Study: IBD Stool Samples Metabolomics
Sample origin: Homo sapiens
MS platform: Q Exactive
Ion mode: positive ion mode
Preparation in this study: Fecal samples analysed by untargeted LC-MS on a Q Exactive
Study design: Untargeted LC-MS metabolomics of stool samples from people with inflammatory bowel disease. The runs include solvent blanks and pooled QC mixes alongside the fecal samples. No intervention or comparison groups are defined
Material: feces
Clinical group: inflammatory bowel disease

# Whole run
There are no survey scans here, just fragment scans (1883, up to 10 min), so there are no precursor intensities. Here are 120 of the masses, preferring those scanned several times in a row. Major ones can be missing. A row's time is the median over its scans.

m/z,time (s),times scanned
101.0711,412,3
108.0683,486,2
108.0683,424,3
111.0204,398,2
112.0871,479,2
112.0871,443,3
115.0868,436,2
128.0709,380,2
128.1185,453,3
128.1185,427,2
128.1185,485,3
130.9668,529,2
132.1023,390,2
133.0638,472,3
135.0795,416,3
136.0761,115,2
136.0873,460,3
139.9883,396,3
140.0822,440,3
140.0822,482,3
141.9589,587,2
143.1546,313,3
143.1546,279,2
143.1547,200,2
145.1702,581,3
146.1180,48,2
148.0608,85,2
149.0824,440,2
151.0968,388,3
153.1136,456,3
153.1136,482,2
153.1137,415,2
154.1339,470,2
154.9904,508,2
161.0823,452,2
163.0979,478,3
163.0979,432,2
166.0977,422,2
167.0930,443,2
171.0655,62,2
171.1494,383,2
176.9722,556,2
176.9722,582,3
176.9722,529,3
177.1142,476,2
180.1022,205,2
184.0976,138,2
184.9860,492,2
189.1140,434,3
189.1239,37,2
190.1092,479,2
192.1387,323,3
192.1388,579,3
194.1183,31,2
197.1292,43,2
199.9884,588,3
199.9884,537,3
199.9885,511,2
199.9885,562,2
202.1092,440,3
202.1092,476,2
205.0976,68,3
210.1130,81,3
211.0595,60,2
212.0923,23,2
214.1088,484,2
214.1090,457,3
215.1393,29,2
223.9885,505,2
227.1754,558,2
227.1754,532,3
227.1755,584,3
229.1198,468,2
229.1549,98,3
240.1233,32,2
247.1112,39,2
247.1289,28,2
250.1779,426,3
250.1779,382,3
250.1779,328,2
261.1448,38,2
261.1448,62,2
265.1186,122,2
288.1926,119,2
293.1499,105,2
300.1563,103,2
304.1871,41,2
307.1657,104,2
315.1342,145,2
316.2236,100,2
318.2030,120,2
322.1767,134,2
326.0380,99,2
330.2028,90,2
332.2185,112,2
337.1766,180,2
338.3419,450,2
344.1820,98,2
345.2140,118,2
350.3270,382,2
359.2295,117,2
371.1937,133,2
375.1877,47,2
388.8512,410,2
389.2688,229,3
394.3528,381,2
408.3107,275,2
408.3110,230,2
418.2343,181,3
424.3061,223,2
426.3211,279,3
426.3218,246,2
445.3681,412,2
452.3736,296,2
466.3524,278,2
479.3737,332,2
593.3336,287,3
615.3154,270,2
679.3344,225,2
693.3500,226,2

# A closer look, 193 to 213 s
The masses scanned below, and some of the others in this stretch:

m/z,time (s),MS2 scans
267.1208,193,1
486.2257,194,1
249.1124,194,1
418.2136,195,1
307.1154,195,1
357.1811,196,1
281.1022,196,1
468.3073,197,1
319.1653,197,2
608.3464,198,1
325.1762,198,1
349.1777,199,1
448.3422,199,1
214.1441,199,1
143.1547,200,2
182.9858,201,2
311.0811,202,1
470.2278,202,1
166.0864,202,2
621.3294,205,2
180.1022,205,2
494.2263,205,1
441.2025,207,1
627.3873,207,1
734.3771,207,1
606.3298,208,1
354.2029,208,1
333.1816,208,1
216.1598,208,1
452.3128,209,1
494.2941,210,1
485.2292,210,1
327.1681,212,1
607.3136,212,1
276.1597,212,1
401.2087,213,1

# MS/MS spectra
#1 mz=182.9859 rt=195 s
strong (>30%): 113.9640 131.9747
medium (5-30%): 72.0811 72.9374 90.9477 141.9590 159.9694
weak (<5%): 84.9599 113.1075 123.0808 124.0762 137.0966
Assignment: Reads as inorganic or metal-containing ion. (p = 0.80)

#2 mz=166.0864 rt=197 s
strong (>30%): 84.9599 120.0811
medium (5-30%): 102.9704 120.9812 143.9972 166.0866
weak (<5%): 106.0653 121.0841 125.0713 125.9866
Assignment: The ion is C9H12NO2+. Some main peaks are unassigned, so the spectrum may be mixed.

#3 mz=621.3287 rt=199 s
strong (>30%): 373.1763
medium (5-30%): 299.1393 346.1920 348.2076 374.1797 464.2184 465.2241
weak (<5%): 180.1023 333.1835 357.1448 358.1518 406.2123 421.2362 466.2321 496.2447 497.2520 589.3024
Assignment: Tentative composition C34H45N4O7+. (p = 0.74).
Assigned peaks:
299.1393: C17H19N2O3+
346.1920: C22H24N3O+
348.2076: C22H26N3O+
357.1448: C19H21N2O5+
373.1763: C20H25N2O5+
464.2184: C26H30N3O5+ loss of C8H15NO2
496.2447: C27H34N3O6+ loss of C7H11NO

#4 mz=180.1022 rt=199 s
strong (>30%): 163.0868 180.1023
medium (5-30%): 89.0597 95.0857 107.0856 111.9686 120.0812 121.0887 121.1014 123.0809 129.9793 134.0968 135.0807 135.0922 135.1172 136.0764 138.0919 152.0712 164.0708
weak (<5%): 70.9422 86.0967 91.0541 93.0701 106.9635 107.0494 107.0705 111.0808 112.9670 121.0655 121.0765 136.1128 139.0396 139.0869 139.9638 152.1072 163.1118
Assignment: Ion C10H14NO2+, likely [M+H]+ of C10H13NO2; structure open.

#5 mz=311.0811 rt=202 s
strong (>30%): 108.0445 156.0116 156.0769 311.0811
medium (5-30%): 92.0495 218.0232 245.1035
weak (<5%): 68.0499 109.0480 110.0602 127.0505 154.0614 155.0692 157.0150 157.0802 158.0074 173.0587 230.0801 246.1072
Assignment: [M+H]+, C12H14N4O4S, COc1cc(NS(=O)(=O)c2ccc(N)cc2)nc(OC)n1, Sulfadimethoxine [level 2] The isomer Sulfadoxine (COc1ncnc(NS(=O)(=O)c2ccc(N)cc2)c1OC) fits about as well. Compound class: Benzenoids / Benzene and substituted derivatives.
Assigned peaks:
92.0495: C6H6N+
108.0445: C6H6NO+
110.0602: C6H8NO+
127.0505: C5H7N2O2+ loss of C7H8N2O2S
154.0614: C6H8N3O2+ loss of C6H7NO2S
156.0116: C6H6NO2S+ loss of C6H9N3O2
156.0769: C6H10N3O2+ loss of C6H5NO2S
218.0232: C6H8N3O4S+ loss of C6H7N
245.1035: C12H13N4O2+ loss of H2O2S
311.0811: C12H15N4O4S+ (precursor)

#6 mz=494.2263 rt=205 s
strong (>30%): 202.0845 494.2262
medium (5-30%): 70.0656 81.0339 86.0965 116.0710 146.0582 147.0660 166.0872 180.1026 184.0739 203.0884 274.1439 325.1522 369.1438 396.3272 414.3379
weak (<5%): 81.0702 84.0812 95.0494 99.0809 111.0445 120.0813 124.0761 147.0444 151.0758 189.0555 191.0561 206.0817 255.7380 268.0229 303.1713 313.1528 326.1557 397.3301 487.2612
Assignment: Tentative formulas, best first: C25H33N3NaO6+ 0.11. Low-mass fragments fit 166.0872 C9H12NO2+, 116.0710 C5H10NO2+, 86.0965 C5H12N+, 81.0339 C5H5O+, 70.0656 C4H8N+.

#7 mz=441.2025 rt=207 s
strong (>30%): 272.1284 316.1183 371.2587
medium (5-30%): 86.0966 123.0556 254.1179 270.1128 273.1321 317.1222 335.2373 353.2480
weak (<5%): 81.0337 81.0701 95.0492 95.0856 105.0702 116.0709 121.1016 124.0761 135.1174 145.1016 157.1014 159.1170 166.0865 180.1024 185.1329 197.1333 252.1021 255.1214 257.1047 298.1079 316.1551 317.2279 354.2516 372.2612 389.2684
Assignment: [M+H]+ of C24H28N2O6; probably Diferuloyl putrescine, COc1cc(C=CC(=O)NCCCCNC(=O)C=Cc2ccc(O)c(OC)c2)ccc1O or a near isomer. (p = 0.74). Class: Cinnamic acids and derivatives. A better scan would help confirm this.
Possible structures for C24H28N2O6 [M+H]+ (probability):
0.44 Diferuloyl putrescine, COc1cc(C=CC(=O)NCCCCNC(=O)C=Cc2ccc(O)c(OC)c2)ccc1O
0.12 COc1cc(C=CC(=O)NCCC(O)CCNC(=O)C=Cc2ccc(O)cc2)ccc1O
0.07 COc1cc(C=CC(=O)N(CCCCN)C(=O)C=Cc2ccc(O)c(OC)c2)ccc1O
0.37 not listed
Assigned peaks:
81.0337: C5H5O+
86.0966: C5H12N+
116.0709: C5H10NO2+
123.0556: C6H7N2O+
166.0865: C9H12NO2+
180.1024: C10H14NO2+
254.1179: C16H16NO2+ loss of C8H13NO4
270.1128: C16H16NO3+ loss of C8H13NO3
272.1284: C16H18NO3+ loss of C8H11NO3
298.1079: C17H16NO4+ loss of C7H13NO2
316.1183: C17H18NO5+ loss of C7H11NO
316.1551: C18H22NO4+ loss of C6H7NO2

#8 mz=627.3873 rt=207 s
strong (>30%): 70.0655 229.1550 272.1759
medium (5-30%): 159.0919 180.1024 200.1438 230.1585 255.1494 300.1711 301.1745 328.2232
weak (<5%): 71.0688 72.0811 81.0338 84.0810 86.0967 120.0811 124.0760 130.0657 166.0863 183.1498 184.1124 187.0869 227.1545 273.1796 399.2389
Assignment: The ion is C33H51N6O6+. (p = 0.99). Class: Polypeptides.
Assigned peaks:
70.0655: C4H8N+
72.0811: C4H10N+
86.0967: C5H12N+
159.0919: C10H11N2+
180.1024: C10H14NO2+
187.0869: C11H11N2O+
200.1438: C14H18N+
229.1550: C11H21N2O3+
255.1494: C16H19N2O+
272.1759: C16H22N3O+
300.1711: C17H22N3O2+
328.2232: C16H30N3O4+

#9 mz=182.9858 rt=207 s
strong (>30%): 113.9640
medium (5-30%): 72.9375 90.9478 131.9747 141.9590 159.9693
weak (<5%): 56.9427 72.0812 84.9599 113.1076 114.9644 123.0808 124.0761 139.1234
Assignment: Reads as inorganic or metal-containing ion. (p = 0.80)

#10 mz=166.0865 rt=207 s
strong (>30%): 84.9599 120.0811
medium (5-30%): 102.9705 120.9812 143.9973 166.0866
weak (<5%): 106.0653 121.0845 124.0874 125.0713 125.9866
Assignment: The ion is C9H12NO2+. Some main peaks are unassigned, so the spectrum may be mixed.

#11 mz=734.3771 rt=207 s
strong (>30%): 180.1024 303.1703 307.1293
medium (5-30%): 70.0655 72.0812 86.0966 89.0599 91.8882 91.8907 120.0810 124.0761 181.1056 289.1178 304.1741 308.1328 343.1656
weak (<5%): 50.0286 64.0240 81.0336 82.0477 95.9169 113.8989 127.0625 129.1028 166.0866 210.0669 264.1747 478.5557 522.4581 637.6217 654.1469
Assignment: Low-mass fragments fit 124.0761 C7H10NO+, 120.0810 C8H10N+, 89.0599 C4H9O2+, 86.0966 C5H12N+, 72.0812 C4H10N+, 70.0655 C4H8N+.

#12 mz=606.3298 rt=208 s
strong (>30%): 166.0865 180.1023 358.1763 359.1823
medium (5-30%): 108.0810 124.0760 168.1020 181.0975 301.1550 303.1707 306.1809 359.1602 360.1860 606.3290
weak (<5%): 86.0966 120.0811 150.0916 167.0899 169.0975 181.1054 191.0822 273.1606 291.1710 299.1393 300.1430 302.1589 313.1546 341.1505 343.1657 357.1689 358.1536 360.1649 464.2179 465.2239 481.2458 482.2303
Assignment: Tentative composition C33H44N5O6+. Another ion of the same compound would help confirm this. (p = 0.64).
Assigned peaks:
86.0966: C5H12N+
108.0810: C7H10N+
124.0760: C7H10NO+
166.0865: C9H12NO2+
168.1020: C9H14NO2+
180.1023: C10H14NO2+
181.0975: C9H13N2O2+
301.1550: C17H21N2O3+
303.1707: C17H23N2O3+
306.1809: C16H24N3O3+
341.1505: C19H21N2O4+
358.1763: C19H24N3O4+
359.1602: C19H23N2O5+
482.2303: C26H32N3O6+ loss of C7H12N2
606.3290: C33H44N5O6+ (precursor)

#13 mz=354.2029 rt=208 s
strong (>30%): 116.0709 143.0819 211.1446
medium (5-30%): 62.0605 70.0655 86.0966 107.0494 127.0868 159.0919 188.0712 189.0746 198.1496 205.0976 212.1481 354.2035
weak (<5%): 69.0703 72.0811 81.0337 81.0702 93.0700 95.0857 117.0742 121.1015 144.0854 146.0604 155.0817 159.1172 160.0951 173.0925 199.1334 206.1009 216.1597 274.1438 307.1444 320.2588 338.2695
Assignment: Tentative composition C17H28N3O5+. The call may need more than this one scan. (p = 0.69).
Possible structures for C17H27N3O5 [M+H]+ (probability):
0.11 O=C(O)CCCCCCCCCC(=O)NC(Cc1cnc[nH]1)C(=O)O (in silico)
0.89 not listed
Assigned peaks:
62.0605: C2H8NO+
69.0703: C5H9+
70.0655: C4H8N+
86.0966: C5H12N+
107.0494: C7H7O+
116.0709: C5H10NO2+
127.0868: C6H11N2O+
143.0819: C6H11N2O2+
146.0604: C9H8NO+
159.0919: C10H11N2+ loss of C7H17NO5
188.0712: C11H10NO2+
198.1496: C11H20NO2+ loss of C6H8N2O3
205.0976: C11H13N2O2+ loss of C6H15NO3
211.1446: C11H19N2O2+ loss of C6H9NO3
216.1597: C11H22NO3+ loss of C6H6N2O2
354.2035: C17H28N3O5+ (precursor)

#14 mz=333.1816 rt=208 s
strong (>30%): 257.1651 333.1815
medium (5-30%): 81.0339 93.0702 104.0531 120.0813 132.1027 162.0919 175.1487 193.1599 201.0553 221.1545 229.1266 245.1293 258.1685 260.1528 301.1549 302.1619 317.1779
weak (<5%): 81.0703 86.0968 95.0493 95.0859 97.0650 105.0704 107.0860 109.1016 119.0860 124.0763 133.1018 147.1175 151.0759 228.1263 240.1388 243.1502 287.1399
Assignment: Ion C18H25N2O4+, likely [M+H]+ of C18H24N2O4; structure open. (p = 0.90).
Assigned peaks:
81.0339: C5H5O+
81.0703: C6H9+
86.0968: C5H12N+
93.0702: C7H9+
119.0860: C9H11+
120.0813: C8H10N+
124.0763: C7H10NO+
132.1027: C6H14NO2+
151.0759: C9H11O2+ loss of C9H14N2O2
162.0919: C10H12NO+ loss of C8H13NO3
175.1487: C13H19+ loss of C5H6N2O4
193.1599: C13H21O+ loss of C5H4N2O3
201.0553: C12H9O3+ loss of C6H16N2O
221.1545: C14H21O2+ loss of C4H4N2O2
240.1388: C16H18NO+ loss of C2H7NO3
245.1293: C14H17N2O2+ loss of C4H8O2
257.1651: C16H21N2O+ loss of C2H4O3
287.1399: C16H19N2O3+ loss of C2H6O
301.1549: C17H21N2O3+ loss of CH4O
333.1815: C18H25N2O4+ (precursor)

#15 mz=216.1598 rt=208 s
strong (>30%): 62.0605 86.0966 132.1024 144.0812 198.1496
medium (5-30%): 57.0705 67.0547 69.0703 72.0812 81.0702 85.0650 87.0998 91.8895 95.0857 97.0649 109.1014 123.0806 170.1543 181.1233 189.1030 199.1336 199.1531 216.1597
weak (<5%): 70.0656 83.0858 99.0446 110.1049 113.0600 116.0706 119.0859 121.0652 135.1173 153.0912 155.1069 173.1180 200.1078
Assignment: Ion C11H22NO3+, likely [M+H]+ of C11H21NO3; structure open. A better scan would help confirm this. (p = 0.85).
Assigned peaks:
57.0705: C4H9+ loss of C7H13NO3
62.0605: C2H8NO+ loss of C9H14O2
67.0547: C5H7+ loss of C6H15NO3
69.0703: C5H9+ loss of C6H13NO3
70.0656: C4H8N+ loss of C7H14O3
72.0812: C4H10N+ loss of C7H12O3
81.0702: C6H9+ loss of C5H13NO3
85.0650: C5H9O+ loss of C6H13NO2
86.0966: C5H12N+ loss of C6H10O3
95.0857: C7H11+ loss of C4H11NO3
97.0649: C6H9O+ loss of C5H13NO2
109.1014: C8H13+ loss of C3H9NO3
123.0806: C8H11O+
132.1024: C6H14NO2+ loss of C5H8O
135.1173: C10H15+
155.1069: C9H15O2+ loss of C2H7NO
170.1543: C10H20NO+ loss of CH2O2
181.1233: C11H17O2+ loss of H2O + NH3
198.1496: C11H20NO2+ loss of H2O
199.1336: C11H19O3+ loss of NH3
216.1597: C11H22NO3+ (precursor)

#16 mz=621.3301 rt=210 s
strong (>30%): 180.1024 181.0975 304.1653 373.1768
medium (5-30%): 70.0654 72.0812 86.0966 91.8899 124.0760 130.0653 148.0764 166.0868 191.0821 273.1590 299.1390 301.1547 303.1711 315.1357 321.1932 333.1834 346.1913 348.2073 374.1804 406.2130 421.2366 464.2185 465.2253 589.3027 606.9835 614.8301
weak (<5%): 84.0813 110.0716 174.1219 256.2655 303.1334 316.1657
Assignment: Ion C34H45N4O7+, likely [M+H]+ of C34H44N4O7; structure open. A better scan would help confirm this. (p = 0.84).
Assigned peaks:
70.0654: C4H8N+
72.0812: C4H10N+
84.0813: C5H10N+
86.0966: C5H12N+
110.0716: C5H8N3+
124.0760: C7H10NO+
130.0653: C9H8N+
148.0764: C9H10NO+
166.0868: C9H12NO2+
180.1024: C10H14NO2+
181.0975: C9H13N2O2+
191.0821: C10H11N2O2+
299.1390: C17H19N2O3+
301.1547: C17H21N2O3+
303.1711: C17H23N2O3+
304.1653: C16H22N3O3+
315.1357: C17H19N2O4+
316.1657: C17H22N3O3+
321.1932: C16H25N4O3+
346.1913: C22H24N3O+
348.2073: C22H26N3O+
373.1768: C20H25N2O5+
406.2130: C24H28N3O3+
464.2185: C26H30N3O5+ loss of C8H15NO2
465.2253: C26H31N3O5+•
589.3027: C33H41N4O6+ loss of CH4O

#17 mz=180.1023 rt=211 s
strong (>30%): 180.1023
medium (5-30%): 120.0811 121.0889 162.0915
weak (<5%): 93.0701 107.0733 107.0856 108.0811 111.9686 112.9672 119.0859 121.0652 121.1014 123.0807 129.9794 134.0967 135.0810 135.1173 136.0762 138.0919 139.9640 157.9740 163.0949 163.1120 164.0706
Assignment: The ion is C10H14NO2+. (p = 1.00).
Assigned peaks:
93.0701: C7H9+ loss of C3H5NO2
107.0856: C8H11+ loss of C2H3NO2
108.0811: C7H10N+ loss of C3H4O2
119.0859: C9H11+ loss of CH3NO2
120.0811: C8H10N+ loss of C2H4O2
121.0652: C8H9O+ loss of C2H5NO
121.0889: C8H11N+•
121.1014: C9H13+ loss of CHNO2
123.0807: C8H11O+ loss of C2H3NO
134.0967: C9H12N+ loss of CH2O2
135.0810: C9H11O+ loss of CH3NO
136.0762: C8H10NO+ loss of C2H4O
138.0919: C8H12NO+ loss of C2H2O
162.0915: C10H12NO+ loss of H2O
164.0706: C9H10NO2+ loss of CH4
180.1023: C10H14NO2+ (precursor)

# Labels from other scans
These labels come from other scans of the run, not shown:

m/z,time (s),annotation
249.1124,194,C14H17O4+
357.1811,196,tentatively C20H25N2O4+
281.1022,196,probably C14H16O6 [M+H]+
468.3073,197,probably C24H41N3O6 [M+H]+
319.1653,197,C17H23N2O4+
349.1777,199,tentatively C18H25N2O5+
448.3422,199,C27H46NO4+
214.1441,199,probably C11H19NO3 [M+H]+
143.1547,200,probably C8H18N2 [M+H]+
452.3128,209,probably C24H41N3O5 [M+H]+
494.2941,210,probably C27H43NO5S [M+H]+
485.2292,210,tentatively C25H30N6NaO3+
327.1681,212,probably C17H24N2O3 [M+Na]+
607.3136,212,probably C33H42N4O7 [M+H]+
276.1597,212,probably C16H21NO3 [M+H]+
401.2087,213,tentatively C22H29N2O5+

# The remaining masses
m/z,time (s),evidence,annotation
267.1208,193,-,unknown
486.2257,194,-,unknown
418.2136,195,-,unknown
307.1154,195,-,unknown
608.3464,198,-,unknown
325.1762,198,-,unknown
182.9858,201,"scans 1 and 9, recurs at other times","probably an inorganic or metal-containing ion (perhaps background, or a peak's tail)"
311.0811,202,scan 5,"putatively Sulfadimethoxine or an isomer, C12H14N4O4S [M+H]+, often an added standard"
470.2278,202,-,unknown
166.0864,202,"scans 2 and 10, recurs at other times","probably C9H12NO2+ (the spectrum may be mixed) (perhaps background, or a peak's tail)"
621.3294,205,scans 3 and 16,probably C34H44N4O7 [M+H]+
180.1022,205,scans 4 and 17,probably C10H13NO2 [M+H]+
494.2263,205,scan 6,unknown
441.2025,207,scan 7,"likely Diferuloyl putrescine or an isomer, C24H28N2O6 [M+H]+"
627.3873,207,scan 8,C33H51N6O6+
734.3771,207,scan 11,unknown
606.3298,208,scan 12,tentatively C33H44N5O6+
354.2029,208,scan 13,tentatively C17H28N3O5+
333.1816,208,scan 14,probably C18H24N2O4 [M+H]+
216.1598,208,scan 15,probably C11H21NO3 [M+H]+